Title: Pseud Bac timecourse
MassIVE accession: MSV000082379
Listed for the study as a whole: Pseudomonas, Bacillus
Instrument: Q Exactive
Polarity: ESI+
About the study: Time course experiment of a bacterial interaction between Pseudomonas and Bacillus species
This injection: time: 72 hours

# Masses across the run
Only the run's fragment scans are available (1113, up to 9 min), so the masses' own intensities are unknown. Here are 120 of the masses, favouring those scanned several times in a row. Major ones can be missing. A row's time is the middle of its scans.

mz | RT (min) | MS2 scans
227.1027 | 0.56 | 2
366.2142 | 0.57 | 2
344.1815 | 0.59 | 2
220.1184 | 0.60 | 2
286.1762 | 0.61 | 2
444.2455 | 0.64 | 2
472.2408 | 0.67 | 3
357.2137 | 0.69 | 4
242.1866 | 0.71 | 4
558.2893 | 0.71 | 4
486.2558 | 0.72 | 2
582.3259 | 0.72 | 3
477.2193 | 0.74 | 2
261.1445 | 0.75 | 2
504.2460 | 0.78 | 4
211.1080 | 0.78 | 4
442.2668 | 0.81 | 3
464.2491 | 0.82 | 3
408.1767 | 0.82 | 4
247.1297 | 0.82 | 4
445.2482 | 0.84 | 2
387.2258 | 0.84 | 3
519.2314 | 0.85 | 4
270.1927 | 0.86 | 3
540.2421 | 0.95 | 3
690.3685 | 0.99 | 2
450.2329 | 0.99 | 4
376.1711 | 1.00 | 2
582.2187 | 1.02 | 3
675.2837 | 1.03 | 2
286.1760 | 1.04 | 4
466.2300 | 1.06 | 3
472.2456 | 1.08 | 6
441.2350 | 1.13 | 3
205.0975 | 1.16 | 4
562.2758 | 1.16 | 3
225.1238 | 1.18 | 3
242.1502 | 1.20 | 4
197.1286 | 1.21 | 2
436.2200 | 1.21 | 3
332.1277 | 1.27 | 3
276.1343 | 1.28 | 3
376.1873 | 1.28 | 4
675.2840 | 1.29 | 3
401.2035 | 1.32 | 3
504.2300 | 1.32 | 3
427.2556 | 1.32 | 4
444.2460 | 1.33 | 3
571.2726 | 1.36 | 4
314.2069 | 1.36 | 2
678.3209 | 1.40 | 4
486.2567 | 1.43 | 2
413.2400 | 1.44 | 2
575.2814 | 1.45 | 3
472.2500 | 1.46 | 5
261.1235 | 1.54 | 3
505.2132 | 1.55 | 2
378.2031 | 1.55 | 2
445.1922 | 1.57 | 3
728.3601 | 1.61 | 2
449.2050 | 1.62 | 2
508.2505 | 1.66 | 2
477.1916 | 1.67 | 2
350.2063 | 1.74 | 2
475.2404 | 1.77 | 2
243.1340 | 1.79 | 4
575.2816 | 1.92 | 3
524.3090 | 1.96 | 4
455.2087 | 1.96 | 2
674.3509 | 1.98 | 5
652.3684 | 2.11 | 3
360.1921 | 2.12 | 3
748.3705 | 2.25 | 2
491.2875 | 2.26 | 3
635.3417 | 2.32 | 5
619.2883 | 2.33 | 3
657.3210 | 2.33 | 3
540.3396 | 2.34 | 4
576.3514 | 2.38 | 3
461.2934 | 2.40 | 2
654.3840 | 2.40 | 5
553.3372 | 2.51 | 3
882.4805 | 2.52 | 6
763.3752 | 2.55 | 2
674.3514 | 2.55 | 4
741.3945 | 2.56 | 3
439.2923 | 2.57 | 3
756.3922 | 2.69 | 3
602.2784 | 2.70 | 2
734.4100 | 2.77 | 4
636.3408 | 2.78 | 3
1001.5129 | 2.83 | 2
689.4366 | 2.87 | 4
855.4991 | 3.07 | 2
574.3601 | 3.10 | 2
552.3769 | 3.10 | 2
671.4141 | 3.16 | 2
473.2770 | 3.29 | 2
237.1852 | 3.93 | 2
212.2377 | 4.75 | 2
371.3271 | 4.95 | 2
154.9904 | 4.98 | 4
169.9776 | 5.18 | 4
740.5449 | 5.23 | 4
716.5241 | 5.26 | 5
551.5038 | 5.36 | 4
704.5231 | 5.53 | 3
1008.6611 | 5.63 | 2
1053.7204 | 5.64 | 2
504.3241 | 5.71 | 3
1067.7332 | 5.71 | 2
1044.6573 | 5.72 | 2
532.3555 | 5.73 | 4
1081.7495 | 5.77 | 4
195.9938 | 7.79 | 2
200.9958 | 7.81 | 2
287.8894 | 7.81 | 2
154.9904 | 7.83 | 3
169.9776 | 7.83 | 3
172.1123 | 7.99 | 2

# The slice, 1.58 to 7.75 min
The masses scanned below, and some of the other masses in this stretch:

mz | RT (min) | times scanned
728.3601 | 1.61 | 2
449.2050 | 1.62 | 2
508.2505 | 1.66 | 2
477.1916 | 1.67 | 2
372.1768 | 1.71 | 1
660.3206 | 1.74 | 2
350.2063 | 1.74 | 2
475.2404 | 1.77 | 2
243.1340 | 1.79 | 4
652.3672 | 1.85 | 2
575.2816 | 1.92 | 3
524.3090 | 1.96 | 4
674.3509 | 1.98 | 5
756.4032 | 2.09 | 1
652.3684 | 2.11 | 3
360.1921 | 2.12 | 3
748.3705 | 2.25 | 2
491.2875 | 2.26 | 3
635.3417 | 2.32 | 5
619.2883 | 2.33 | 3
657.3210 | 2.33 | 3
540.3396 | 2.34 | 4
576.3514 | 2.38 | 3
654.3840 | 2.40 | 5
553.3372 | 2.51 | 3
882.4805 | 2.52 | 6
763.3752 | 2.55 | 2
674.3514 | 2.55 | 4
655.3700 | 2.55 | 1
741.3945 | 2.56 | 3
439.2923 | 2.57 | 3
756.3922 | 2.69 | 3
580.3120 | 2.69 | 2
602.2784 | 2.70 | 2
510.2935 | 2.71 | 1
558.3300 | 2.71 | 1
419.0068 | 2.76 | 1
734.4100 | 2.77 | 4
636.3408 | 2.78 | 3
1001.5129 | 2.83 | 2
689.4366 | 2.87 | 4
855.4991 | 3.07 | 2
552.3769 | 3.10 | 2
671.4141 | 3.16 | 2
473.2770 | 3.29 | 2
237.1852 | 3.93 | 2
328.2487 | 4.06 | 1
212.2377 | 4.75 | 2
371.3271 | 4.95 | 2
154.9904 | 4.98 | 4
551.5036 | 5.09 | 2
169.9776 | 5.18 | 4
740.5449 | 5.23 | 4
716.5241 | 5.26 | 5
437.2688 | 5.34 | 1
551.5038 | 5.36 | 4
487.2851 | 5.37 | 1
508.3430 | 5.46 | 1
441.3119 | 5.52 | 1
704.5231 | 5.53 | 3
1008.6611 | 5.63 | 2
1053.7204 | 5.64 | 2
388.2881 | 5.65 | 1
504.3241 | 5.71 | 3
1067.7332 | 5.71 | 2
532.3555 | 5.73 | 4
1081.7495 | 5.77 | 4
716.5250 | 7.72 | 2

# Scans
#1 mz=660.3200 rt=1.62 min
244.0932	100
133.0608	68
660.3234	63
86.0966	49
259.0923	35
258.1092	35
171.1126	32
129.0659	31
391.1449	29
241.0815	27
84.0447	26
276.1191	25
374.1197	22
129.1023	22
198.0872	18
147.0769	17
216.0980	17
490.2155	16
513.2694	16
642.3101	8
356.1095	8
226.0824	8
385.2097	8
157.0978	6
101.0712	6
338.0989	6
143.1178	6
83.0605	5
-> C27H46N7O12+; most likely C27H45N7O12 as [M+H]+. No structure assigned. Likely class: Polypeptides.
Peaks:
m/z 660.3234 C27H46N7O12+ (precursor)
m/z 642.3101 C27H44N7O11+
m/z 490.2155 C19H32N5O10+
m/z 374.1197 C14H20N3O9+
m/z 276.1191 C10H18N3O6+
m/z 259.0923 C10H15N2O6+
m/z 241.0815 C10H13N2O5+
m/z 226.0824 C9H12N3O4+
m/z 216.0980 C8H14N3O4+
m/z 198.0872 C8H12N3O3+
m/z 171.1126 C8H15N2O2+
m/z 157.0978 C7H13N2O2+
m/z 147.0769 C5H11N2O3+
m/z 143.1178 C7H15N2O+
m/z 133.0608 C4H9N2O3+
m/z 129.1023 C6H13N2O+
m/z 129.0659 C5H9N2O2+
m/z 101.0712 C4H9N2O+
m/z 86.0966 C5H12N+
m/z 84.0447 C4H6NO+
m/z 83.0605 C4H7N2+

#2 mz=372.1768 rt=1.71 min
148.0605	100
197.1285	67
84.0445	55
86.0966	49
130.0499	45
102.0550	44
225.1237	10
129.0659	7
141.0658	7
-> C16H26N3O7+; most likely C16H25N3O7 as [M+H]+. No structure assigned. Likely class: Polypeptides.
Possible structures (probability):
CC(C)CC(NC(=O)C1CCC(=O)N1)C(=O)NC(CCC(=O)O)C(=O)O as [M+H]+ (in silico) (15%)
Glu-Leu-Glu, CC(C)CC(NC(=O)C(N)CCC(=O)O)C(=O)NC(CCC(=O)O)C(=O)O as [M+H-H2O]+ (10%)
something else (75%)
Peaks:
m/z 225.1237 C11H17N2O3+
m/z 197.1285 C10H17N2O2+
m/z 148.0605 C5H10NO4+
m/z 141.0658 C6H9N2O2+
m/z 130.0499 C5H8NO3+
m/z 129.0659 C5H9N2O2+
m/z 102.0550 C4H8NO2+
m/z 86.0966 C5H12N+
m/z 84.0445 C4H6NO+

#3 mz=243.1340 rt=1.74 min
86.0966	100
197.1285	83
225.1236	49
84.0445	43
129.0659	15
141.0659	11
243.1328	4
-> Ion formula C11H19N2O4+; adduct and structure open. Likely class: Carboxylic acids and derivatives.
Peaks:
m/z 243.1328 C11H19N2O4+ (precursor)
m/z 225.1236 C11H17N2O3+
m/z 197.1285 C10H17N2O2+
m/z 141.0659 C6H9N2O2+
m/z 129.0659 C5H9N2O2+
m/z 86.0966 C5H12N+
m/z 84.0445 C4H6NO+

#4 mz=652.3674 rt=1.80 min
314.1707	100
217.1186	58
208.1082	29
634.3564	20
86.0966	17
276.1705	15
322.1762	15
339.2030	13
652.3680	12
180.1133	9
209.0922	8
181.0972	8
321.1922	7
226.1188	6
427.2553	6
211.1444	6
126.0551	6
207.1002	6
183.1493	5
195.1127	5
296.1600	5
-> C30H50N7O9+; most likely C30H49N7O9 as [M+H]+. No structure assigned. Likely class: Polypeptides.
Possible structures for C30H49N7O9 [M+H]+ (probability):
CC(C)CC(NC(=O)C1CCCN1C(=O)C(N)CCC(N)=O)C(=O)N1CCCC1C(=O)N1CCCC1C(=O)NC(C(=O)O)C(C)O (in silico) (16%)
something else (84%)
Peaks:
m/z 652.3680 C30H50N7O9+ (precursor)
m/z 634.3564 C30H48N7O8+
m/z 427.2553 C20H35N4O6+
m/z 314.1707 C14H24N3O5+
m/z 296.1600 C14H22N3O4+
m/z 276.1705 C15H22N3O2+
m/z 226.1188 C10H16N3O3+
m/z 217.1186 C9H17N2O4+
m/z 211.1444 C11H19N2O2+
m/z 209.0922 C10H13N2O3+
m/z 208.1082 C10H14N3O2+
m/z 195.1127 C10H15N2O2+
m/z 183.1493 C10H19N2O+
m/z 181.0972 C9H13N2O2+
m/z 180.1133 C9H14N3O+
m/z 126.0551 C6H8NO2+
m/z 86.0966 C5H12N+

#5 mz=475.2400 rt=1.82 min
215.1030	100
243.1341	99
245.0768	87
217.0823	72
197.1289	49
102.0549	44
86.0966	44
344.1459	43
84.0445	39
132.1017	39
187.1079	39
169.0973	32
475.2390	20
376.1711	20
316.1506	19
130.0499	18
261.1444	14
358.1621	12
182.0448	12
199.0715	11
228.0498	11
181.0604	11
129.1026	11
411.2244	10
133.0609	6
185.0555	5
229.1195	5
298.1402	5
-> C20H35N4O9+; most likely C20H34N4O9 as [M+H]+. No structure assigned. Likely class: Polypeptides.
Peaks:
m/z 475.2390 C20H35N4O9+ (precursor)
m/z 411.2244 C19H31N4O6+
m/z 376.1711 C15H26N3O8+
m/z 358.1621 C15H24N3O7+
m/z 344.1459 C14H22N3O7+
m/z 316.1506 C13H22N3O6+
m/z 298.1402 C13H20N3O5+
m/z 261.1444 C11H21N2O5+
m/z 245.0768 C9H13N2O6+
m/z 243.1341 C11H19N2O4+
m/z 229.1195 C10H17N2O4+
m/z 228.0498 C9H10NO6+
m/z 217.0823 C8H13N2O5+
m/z 215.1030 C9H15N2O4+
m/z 199.0715 C8H11N2O4+
m/z 197.1289 C10H17N2O2+
m/z 187.1079 C8H15N2O3+
m/z 185.0555 C7H9N2O4+
m/z 182.0448 C8H8NO4+
m/z 181.0604 C8H9N2O3+
m/z 169.0973 C8H13N2O2+
m/z 133.0609 C4H9N2O3+
m/z 132.1017 C6H14NO2+
m/z 130.0499 C5H8NO3+
m/z 129.1026 C6H13N2O+
m/z 102.0549 C4H8NO2+
m/z 86.0966 C5H12N+
m/z 84.0445 C4H6NO+

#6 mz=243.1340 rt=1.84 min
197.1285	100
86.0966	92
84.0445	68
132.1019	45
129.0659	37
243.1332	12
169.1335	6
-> Ion formula C11H19N2O4+; adduct and structure open. Likely class: Carboxylic acids and derivatives.
Peaks:
m/z 243.1332 C11H19N2O4+ (precursor)
m/z 197.1285 C10H17N2O2+
m/z 169.1335 C9H17N2O+
m/z 132.1019 C6H14NO2+
m/z 129.0659 C5H9N2O2+
m/z 86.0966 C5H12N+
m/z 84.0445 C4H6NO+

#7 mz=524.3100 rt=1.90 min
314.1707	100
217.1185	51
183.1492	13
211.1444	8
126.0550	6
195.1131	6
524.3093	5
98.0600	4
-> C25H42N5O7+; most likely C25H41N5O7 as [M+H]+. No structure assigned. Likely class: Polypeptides.
Possible structures for C25H41N5O7 [M+H]+ (probability):
CCC(C)C(NC(=O)C1CCCN1)C(=O)N1CCCC1C(=O)N1CCCC1C(=O)NC(C(=O)O)C(C)O (in silico) (16%)
CC(C)CC(NC(=O)C1CCCN1)C(=O)N1CCCC1C(=O)N1CCCC1C(=O)NC(C(=O)O)C(C)O (in silico) (8%)
something else (76%)
Peaks:
m/z 524.3093 C25H42N5O7+ (precursor)
m/z 314.1707 C14H24N3O5+
m/z 217.1185 C9H17N2O4+
m/z 211.1444 C11H19N2O2+
m/z 195.1131 C10H15N2O2+
m/z 183.1492 C10H19N2O+
m/z 126.0550 C6H8NO2+
m/z 98.0600 C5H8NO+

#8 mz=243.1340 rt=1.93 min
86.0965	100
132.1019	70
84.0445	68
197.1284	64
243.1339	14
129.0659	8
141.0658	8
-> Ion formula C11H19N2O4+; adduct and structure open. Likely class: Carboxylic acids and derivatives. Possibly formed in the source.
Peaks:
m/z 243.1339 C11H19N2O4+ (precursor)
m/z 197.1284 C10H17N2O2+
m/z 141.0658 C6H9N2O2+
m/z 132.1019 C6H14NO2+
m/z 129.0659 C5H9N2O2+
m/z 86.0965 C5H12N+
m/z 84.0445 C4H6NO+

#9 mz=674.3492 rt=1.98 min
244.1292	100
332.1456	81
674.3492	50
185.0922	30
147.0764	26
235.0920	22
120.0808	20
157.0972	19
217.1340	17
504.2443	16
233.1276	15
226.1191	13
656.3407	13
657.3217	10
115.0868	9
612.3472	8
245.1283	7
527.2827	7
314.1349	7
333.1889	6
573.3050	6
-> C30H49N7NaO9+; most likely C30H49N7O9 as [M+Na]+. No structure assigned. Likely class: Polypeptides. Another ion of the same compound would help confirm this.
Peaks:
m/z 674.3492 C30H49N7NaO9+ (precursor)
m/z 657.3217 C30H46N6NaO9+
m/z 656.3407 C30H47N7NaO8+
m/z 612.3472 C29H47N7NaO6+
m/z 573.3050 C28H41N6O7+
m/z 245.1283 C14H17N2O2+
m/z 226.1191 C10H16N3O3+
m/z 217.1340 C13H17N2O+
m/z 185.0922 C8H13N2O3+
m/z 157.0972 C7H13N2O2+
m/z 147.0764 C5H11N2O3+
m/z 120.0808 C8H10N+
m/z 115.0868 C5H11N2O+

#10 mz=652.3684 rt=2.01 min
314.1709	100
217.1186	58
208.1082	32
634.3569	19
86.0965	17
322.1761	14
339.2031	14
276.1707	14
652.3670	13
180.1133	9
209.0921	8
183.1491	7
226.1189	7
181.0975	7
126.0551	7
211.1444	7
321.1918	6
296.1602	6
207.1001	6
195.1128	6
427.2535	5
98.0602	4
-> C30H50N7O9+; most likely C30H49N7O9 as [M+H]+. No structure assigned. Likely class: Polypeptides.
Possible structures for C30H49N7O9 [M+H]+ (probability):
CC(C)CC(NC(=O)C1CCCN1C(=O)C(N)CCC(N)=O)C(=O)N1CCCC1C(=O)N1CCCC1C(=O)NC(C(=O)O)C(C)O (in silico) (16%)
something else (84%)
Peaks:
m/z 652.3670 C30H50N7O9+ (precursor)
m/z 634.3569 C30H48N7O8+
m/z 322.1761 C16H24N3O4+
m/z 314.1709 C14H24N3O5+
m/z 296.1602 C14H22N3O4+
m/z 276.1707 C15H22N3O2+
m/z 226.1189 C10H16N3O3+
m/z 217.1186 C9H17N2O4+
m/z 211.1444 C11H19N2O2+
m/z 209.0921 C10H13N2O3+
m/z 208.1082 C10H14N3O2+
m/z 195.1128 C10H15N2O2+
m/z 183.1491 C10H19N2O+
m/z 181.0975 C9H13N2O2+
m/z 180.1133 C9H14N3O+
m/z 126.0551 C6H8NO2+
m/z 98.0602 C5H8NO+
m/z 86.0965 C5H12N+

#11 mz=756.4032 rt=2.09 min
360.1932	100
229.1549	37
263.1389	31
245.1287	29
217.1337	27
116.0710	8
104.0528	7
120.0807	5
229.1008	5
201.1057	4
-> Small ions: 120.0807 C8H10N+, 116.0710 C5H10NO2+. Formula: undetermined. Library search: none.

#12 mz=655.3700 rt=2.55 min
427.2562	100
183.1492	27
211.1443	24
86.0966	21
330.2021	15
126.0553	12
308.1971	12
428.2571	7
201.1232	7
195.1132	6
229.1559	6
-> Small ions: 126.0553 C6H8NO2+, 86.0966 C5H12N+. Formula: undetermined. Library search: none.

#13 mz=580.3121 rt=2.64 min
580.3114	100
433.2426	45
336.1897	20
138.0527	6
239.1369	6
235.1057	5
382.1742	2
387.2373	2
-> [M+Na]+ of C29H43N5O6; probably CC(C)C(N)C(=O)NC(C(=O)N1CCCC1C(=O)N1CCCC1C(=O)NC(Cc1ccccc1)C(=O)O)C(C)C or a near isomer. Likely class: Polypeptides.
Peaks:
m/z 580.3114 C29H43N5NaO6+ (precursor)
m/z 433.2426 C20H34N4NaO5+
m/z 387.2373 C19H32N4NaO3+
m/z 239.1369 C10H20N2NaO3+
m/z 235.1057 C10H16N2NaO3+
m/z 138.0527 C5H9NNaO2+

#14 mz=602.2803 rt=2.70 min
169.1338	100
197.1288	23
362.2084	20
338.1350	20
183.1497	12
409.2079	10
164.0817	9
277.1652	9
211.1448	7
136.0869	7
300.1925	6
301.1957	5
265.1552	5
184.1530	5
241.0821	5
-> C29H40N5O9+; most likely C29H39N5O9 as [M+H]+. No structure assigned. This scan alone may not settle the call.
Possible structures for C29H39N5O9 [M+H]+ (probability):
CC(C)C(NC(=O)C1CCCN1C(=O)C(CCC(=O)O)NC(=O)C1CCC(=O)N1)C(=O)NC(Cc1ccccc1)C(=O)O (in silico) (14%)
something else (86%)
Peaks:
m/z 409.2079 C19H29N4O6+
m/z 362.2084 C19H28N3O4+
m/z 338.1350 C15H20N3O6+
m/z 301.1957 C23H25+
m/z 300.1925 C14H26N3O4+
m/z 265.1552 C14H21N2O3+
m/z 241.0821 C10H13N2O5+
m/z 211.1448 C11H19N2O2+
m/z 197.1288 C10H17N2O2+
m/z 183.1497 C10H19N2O+
m/z 169.1338 C9H17N2O+
m/z 164.0817 C8H10N3O+
m/z 136.0869 C7H10N3+

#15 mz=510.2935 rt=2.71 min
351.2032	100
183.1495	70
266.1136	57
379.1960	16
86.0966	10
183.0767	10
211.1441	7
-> Tentative composition C24H40N5O7+.
Peaks:
m/z 379.1960 C18H27N4O5+
m/z 351.2032 C17H27N4O4+
m/z 266.1136 C12H16N3O4+
m/z 211.1441 C11H19N2O2+
m/z 183.1495 C10H19N2O+
m/z 183.0767 C8H11N2O3+
m/z 86.0966 C5H12N+

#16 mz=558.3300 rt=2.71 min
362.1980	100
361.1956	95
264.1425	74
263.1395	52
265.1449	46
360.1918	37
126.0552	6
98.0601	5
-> Appears at about the same time as scan 13, and the two masses fit one molecule, C29H43N5O6, as [M+Na]+ there and [M+H]+ here. Tentatively CC(C)C(N)C(=O)NC(C(=O)N1CCCC1C(=O)N1CCCC1C(=O)NC(Cc1ccccc1)C(=O)O)C(C)C or a related isomer (C29H43N5O6, [M+H]+). Likely class: Polypeptides.
Peaks:
m/z 362.1980 C20H28NO5+
m/z 361.1956 C14H27N5O6+•
m/z 360.1918 C19H26N3O4+
m/z 263.1395 C14H19N2O3+
m/z 126.0552 C6H8NO2+
m/z 98.0601 C5H8NO+

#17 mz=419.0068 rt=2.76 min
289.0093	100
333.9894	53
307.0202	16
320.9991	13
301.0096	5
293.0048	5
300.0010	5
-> Likely iron adduct ion: FeC17H15O9+.

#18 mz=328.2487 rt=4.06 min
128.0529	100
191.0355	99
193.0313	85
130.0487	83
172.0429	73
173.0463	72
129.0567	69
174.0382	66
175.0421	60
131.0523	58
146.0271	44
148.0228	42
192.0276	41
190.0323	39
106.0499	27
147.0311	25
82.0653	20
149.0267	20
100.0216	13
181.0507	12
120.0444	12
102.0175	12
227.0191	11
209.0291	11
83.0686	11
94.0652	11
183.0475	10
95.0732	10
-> C18H34NO4+; most likely C18H33NO4 as [M+H]+. No structure assigned. Much of the strong signal is not assigned to this ion.

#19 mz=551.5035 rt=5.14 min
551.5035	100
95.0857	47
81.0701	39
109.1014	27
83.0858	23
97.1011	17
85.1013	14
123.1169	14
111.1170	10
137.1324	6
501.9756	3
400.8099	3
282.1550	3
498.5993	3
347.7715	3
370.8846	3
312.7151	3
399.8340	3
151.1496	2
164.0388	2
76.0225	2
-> Tentative composition C35H67O4+.
Peaks:
m/z 551.5035 C35H67O4+ (precursor)
m/z 137.1324 C10H17+
m/z 123.1169 C9H15+
m/z 111.1170 C8H15+
m/z 109.1014 C8H13+
m/z 97.1011 C7H13+
m/z 95.0857 C7H11+
m/z 85.1013 C6H13+
m/z 83.0858 C6H11+
m/z 81.0701 C6H9+

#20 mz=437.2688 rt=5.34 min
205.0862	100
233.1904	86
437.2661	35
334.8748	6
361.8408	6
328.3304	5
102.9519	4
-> Tentative composition C28H37O4+.
Peaks:
m/z 437.2661 C28H37O4+ (precursor)
m/z 233.1904 C16H25O+
m/z 205.0862 C12H13O3+

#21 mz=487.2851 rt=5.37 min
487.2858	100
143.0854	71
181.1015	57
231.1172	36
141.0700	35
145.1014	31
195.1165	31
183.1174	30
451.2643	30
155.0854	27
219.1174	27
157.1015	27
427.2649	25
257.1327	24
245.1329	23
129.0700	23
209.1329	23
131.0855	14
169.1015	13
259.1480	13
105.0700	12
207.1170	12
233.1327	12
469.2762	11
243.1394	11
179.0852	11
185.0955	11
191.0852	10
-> Tentative composition C32H39O4+.
Peaks:
m/z 487.2858 C32H39O4+ (precursor)
m/z 469.2762 C32H37O3+
m/z 451.2643 C32H35O2+
m/z 427.2649 C30H35O2+
m/z 259.1480 C20H19+
m/z 257.1327 C20H17+
m/z 245.1329 C19H17+
m/z 233.1327 C18H17+
m/z 231.1172 C18H15+
m/z 219.1174 C17H15+
m/z 209.1329 C16H17+
m/z 207.1170 C16H15+
m/z 195.1165 C15H15+
m/z 191.0852 C15H11+
m/z 185.0955 C13H13O+
m/z 183.1174 C14H15+
m/z 181.1015 C14H13+
m/z 179.0852 C14H11+
m/z 169.1015 C13H13+
m/z 157.1015 C12H13+
m/z 155.0854 C12H11+
m/z 145.1014 C11H13+
m/z 143.0854 C11H11+
m/z 141.0700 C11H9+
m/z 131.0855 C10H11+
m/z 129.0700 C10H9+
m/z 105.0700 C8H9+

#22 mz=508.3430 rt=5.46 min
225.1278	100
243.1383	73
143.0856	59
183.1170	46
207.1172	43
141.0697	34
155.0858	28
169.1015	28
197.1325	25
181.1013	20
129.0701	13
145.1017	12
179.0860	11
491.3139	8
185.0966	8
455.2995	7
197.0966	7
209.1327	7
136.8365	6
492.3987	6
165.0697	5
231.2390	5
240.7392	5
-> C32H46NO4+; most likely C32H42O4 as [M+NH4]+. No structure assigned.
Peaks:
m/z 491.3139 C32H43O4+
m/z 243.1383 C16H19O2+
m/z 225.1278 C16H17O+
m/z 209.1327 C16H17+
m/z 207.1172 C16H15+
m/z 197.1325 C15H17+
m/z 197.0966 C14H13O+
m/z 185.0966 C13H13O+
m/z 183.1170 C14H15+
m/z 181.1013 C14H13+
m/z 179.0860 C14H11+
m/z 169.1015 C13H13+
m/z 165.0697 C13H9+
m/z 155.0858 C12H11+
m/z 145.1017 C11H13+
m/z 143.0856 C11H11+
m/z 141.0697 C11H9+
m/z 129.0701 C10H9+

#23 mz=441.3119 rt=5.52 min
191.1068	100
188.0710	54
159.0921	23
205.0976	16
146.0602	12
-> A weak lead: FA 16:1 amide of tryptophan, C27H40N2O3, [M+H]+.
Peaks:
m/z 205.0976 C11H13N2O2+
m/z 191.1068 C12H15O2+
m/z 188.0710 C11H10NO2+
m/z 159.0921 C10H11N2+
m/z 146.0602 C9H8NO+

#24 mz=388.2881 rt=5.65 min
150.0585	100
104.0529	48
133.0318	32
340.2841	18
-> [M+H]+ of C21H41NO3S; probably Met-C16:0, CCCCCCCCCCCCCCCC(=O)NC(CCSC)C(=O)O or a near isomer. Likely class: Carboxylic acids and derivatives.
Peaks:
m/z 340.2841 C20H38NO3+
m/z 150.0585 C5H12NO2S+
m/z 133.0318 C5H9O2S+
m/z 104.0529 C4H10NS+

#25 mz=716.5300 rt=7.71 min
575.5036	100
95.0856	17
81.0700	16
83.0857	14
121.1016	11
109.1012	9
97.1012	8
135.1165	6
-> Small ions: 135.1165 C10H15+, 121.1016 C9H13+, 109.1012 C8H13+, 97.1012 C7H13+, 95.0856 C7H11+, 83.0857 C6H11+, 81.0700 C6H9+. Formula candidates: C39H74NO10+, score 0.39. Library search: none.

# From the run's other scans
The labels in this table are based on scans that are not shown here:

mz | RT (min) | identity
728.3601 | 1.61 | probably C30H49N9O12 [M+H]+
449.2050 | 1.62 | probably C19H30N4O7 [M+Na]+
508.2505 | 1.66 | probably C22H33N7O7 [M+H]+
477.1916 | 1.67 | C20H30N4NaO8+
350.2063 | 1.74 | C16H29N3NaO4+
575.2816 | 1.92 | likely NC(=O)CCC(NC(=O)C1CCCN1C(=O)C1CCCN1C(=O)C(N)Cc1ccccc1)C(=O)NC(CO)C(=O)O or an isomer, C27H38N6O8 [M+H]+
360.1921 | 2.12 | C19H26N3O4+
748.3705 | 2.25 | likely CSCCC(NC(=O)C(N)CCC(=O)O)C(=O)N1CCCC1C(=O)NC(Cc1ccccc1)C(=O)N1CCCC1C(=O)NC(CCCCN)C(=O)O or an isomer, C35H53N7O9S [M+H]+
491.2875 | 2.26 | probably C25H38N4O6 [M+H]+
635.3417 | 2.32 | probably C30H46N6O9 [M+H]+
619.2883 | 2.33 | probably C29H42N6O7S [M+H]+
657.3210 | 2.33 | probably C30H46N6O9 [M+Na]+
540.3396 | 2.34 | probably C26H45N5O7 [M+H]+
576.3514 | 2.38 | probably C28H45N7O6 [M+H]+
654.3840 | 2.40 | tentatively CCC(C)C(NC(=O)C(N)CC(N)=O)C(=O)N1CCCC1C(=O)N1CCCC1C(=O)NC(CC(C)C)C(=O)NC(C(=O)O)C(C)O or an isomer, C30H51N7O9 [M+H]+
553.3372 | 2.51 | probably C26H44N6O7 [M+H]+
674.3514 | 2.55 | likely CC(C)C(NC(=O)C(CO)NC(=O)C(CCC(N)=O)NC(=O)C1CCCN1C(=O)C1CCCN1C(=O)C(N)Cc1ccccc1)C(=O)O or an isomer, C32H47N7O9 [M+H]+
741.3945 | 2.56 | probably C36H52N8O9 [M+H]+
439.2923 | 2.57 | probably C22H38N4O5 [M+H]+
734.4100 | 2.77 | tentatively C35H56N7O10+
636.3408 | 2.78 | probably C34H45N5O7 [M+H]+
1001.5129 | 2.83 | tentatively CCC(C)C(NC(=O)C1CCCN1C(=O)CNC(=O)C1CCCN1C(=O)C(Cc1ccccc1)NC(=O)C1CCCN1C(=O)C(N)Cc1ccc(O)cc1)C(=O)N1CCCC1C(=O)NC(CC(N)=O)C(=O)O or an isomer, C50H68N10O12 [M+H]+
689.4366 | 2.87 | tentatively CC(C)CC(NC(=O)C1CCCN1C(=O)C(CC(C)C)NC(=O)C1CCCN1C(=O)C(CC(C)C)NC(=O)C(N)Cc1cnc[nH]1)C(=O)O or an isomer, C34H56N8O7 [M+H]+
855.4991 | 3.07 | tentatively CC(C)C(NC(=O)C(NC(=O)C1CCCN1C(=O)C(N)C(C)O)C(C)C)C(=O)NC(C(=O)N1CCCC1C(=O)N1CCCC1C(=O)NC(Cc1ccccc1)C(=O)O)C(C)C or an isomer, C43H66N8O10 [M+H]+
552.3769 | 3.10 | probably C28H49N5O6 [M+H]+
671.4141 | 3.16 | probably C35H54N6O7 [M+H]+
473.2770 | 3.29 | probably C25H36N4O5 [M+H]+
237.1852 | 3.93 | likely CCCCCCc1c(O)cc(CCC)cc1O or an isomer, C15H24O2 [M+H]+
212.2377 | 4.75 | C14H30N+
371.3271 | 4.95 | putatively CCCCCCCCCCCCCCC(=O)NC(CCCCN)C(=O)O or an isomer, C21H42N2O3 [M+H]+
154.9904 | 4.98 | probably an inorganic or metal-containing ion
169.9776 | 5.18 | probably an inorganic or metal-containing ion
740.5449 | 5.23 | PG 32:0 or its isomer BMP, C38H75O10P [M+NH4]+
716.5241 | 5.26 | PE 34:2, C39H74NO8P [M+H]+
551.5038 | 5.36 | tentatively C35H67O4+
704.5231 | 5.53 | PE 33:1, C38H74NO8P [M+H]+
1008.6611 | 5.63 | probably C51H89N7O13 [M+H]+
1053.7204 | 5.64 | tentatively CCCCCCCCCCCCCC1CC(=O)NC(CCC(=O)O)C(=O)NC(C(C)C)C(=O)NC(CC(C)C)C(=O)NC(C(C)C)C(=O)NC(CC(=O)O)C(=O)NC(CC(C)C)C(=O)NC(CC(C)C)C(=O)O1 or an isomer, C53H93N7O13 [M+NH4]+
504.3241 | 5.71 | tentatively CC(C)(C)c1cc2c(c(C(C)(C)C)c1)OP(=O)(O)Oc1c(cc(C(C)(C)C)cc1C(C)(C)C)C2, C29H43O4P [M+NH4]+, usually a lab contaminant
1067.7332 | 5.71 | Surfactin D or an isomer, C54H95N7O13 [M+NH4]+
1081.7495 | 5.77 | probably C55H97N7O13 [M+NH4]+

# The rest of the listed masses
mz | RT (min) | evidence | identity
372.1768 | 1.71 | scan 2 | probably C16H25N3O7 [M+H]+
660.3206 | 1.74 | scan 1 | probably C27H45N7O12 [M+H]+
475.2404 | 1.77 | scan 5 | probably C20H34N4O9 [M+H]+
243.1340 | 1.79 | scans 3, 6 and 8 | C11H19N2O4+
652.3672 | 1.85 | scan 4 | probably C30H49N7O9 [M+H]+
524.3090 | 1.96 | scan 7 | probably C25H41N5O7 [M+H]+
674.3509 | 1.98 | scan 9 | probably C30H49N7O9 [M+Na]+
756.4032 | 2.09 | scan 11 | unknown
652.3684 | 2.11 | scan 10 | probably C30H49N7O9 [M+H]+
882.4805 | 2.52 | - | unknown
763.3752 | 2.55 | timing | probably [M+Na]+ of the molecule that gives 741.3945 (C36H52N8O9)
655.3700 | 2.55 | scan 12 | unknown
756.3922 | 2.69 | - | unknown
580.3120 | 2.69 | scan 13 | likely CC(C)C(N)C(=O)NC(C(=O)N1CCCC1C(=O)N1CCCC1C(=O)NC(Cc1ccccc1)C(=O)O)C(C)C or an isomer, C29H43N5O6 [M+Na]+
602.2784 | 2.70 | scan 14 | probably C29H39N5O9 [M+H]+
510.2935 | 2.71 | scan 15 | tentatively C24H40N5O7+
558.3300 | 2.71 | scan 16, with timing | probably [M+H]+ of the molecule that gives 580.3120 (C29H43N5O6)
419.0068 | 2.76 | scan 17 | probably an iron adduct ion
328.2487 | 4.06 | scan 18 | probably C18H33NO4 [M+H]+ (the spectrum may be mixed)
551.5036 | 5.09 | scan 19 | tentatively C35H67O4+
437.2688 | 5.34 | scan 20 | tentatively C28H37O4+
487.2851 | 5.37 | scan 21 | tentatively C32H39O4+
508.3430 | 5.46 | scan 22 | probably C32H42O4 [M+NH4]+
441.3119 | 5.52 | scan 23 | tentatively FA 16:1 amide of tryptophan, C27H40N2O3 [M+H]+
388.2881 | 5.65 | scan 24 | likely Met-C16:0 or an isomer, C21H41NO3S [M+H]+
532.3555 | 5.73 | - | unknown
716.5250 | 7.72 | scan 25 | unknown

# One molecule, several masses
- At 2.56 min, 2 masses probably come from one molecule, C36H52N8O9: 741.3945 [M+H]+ and 763.3752 [M+Na]+.
- At 2.69 min, 2 masses probably come from one molecule, likely CC(C)C(N)C(=O)NC(C(=O)N1CCCC1C(=O)N1CCCC1C(=O)NC(Cc1ccccc1)C(=O)O)C(C)C or an isomer (C29H43N5O6): 580.3120 [M+Na]+ and 558.3300 [M+H]+.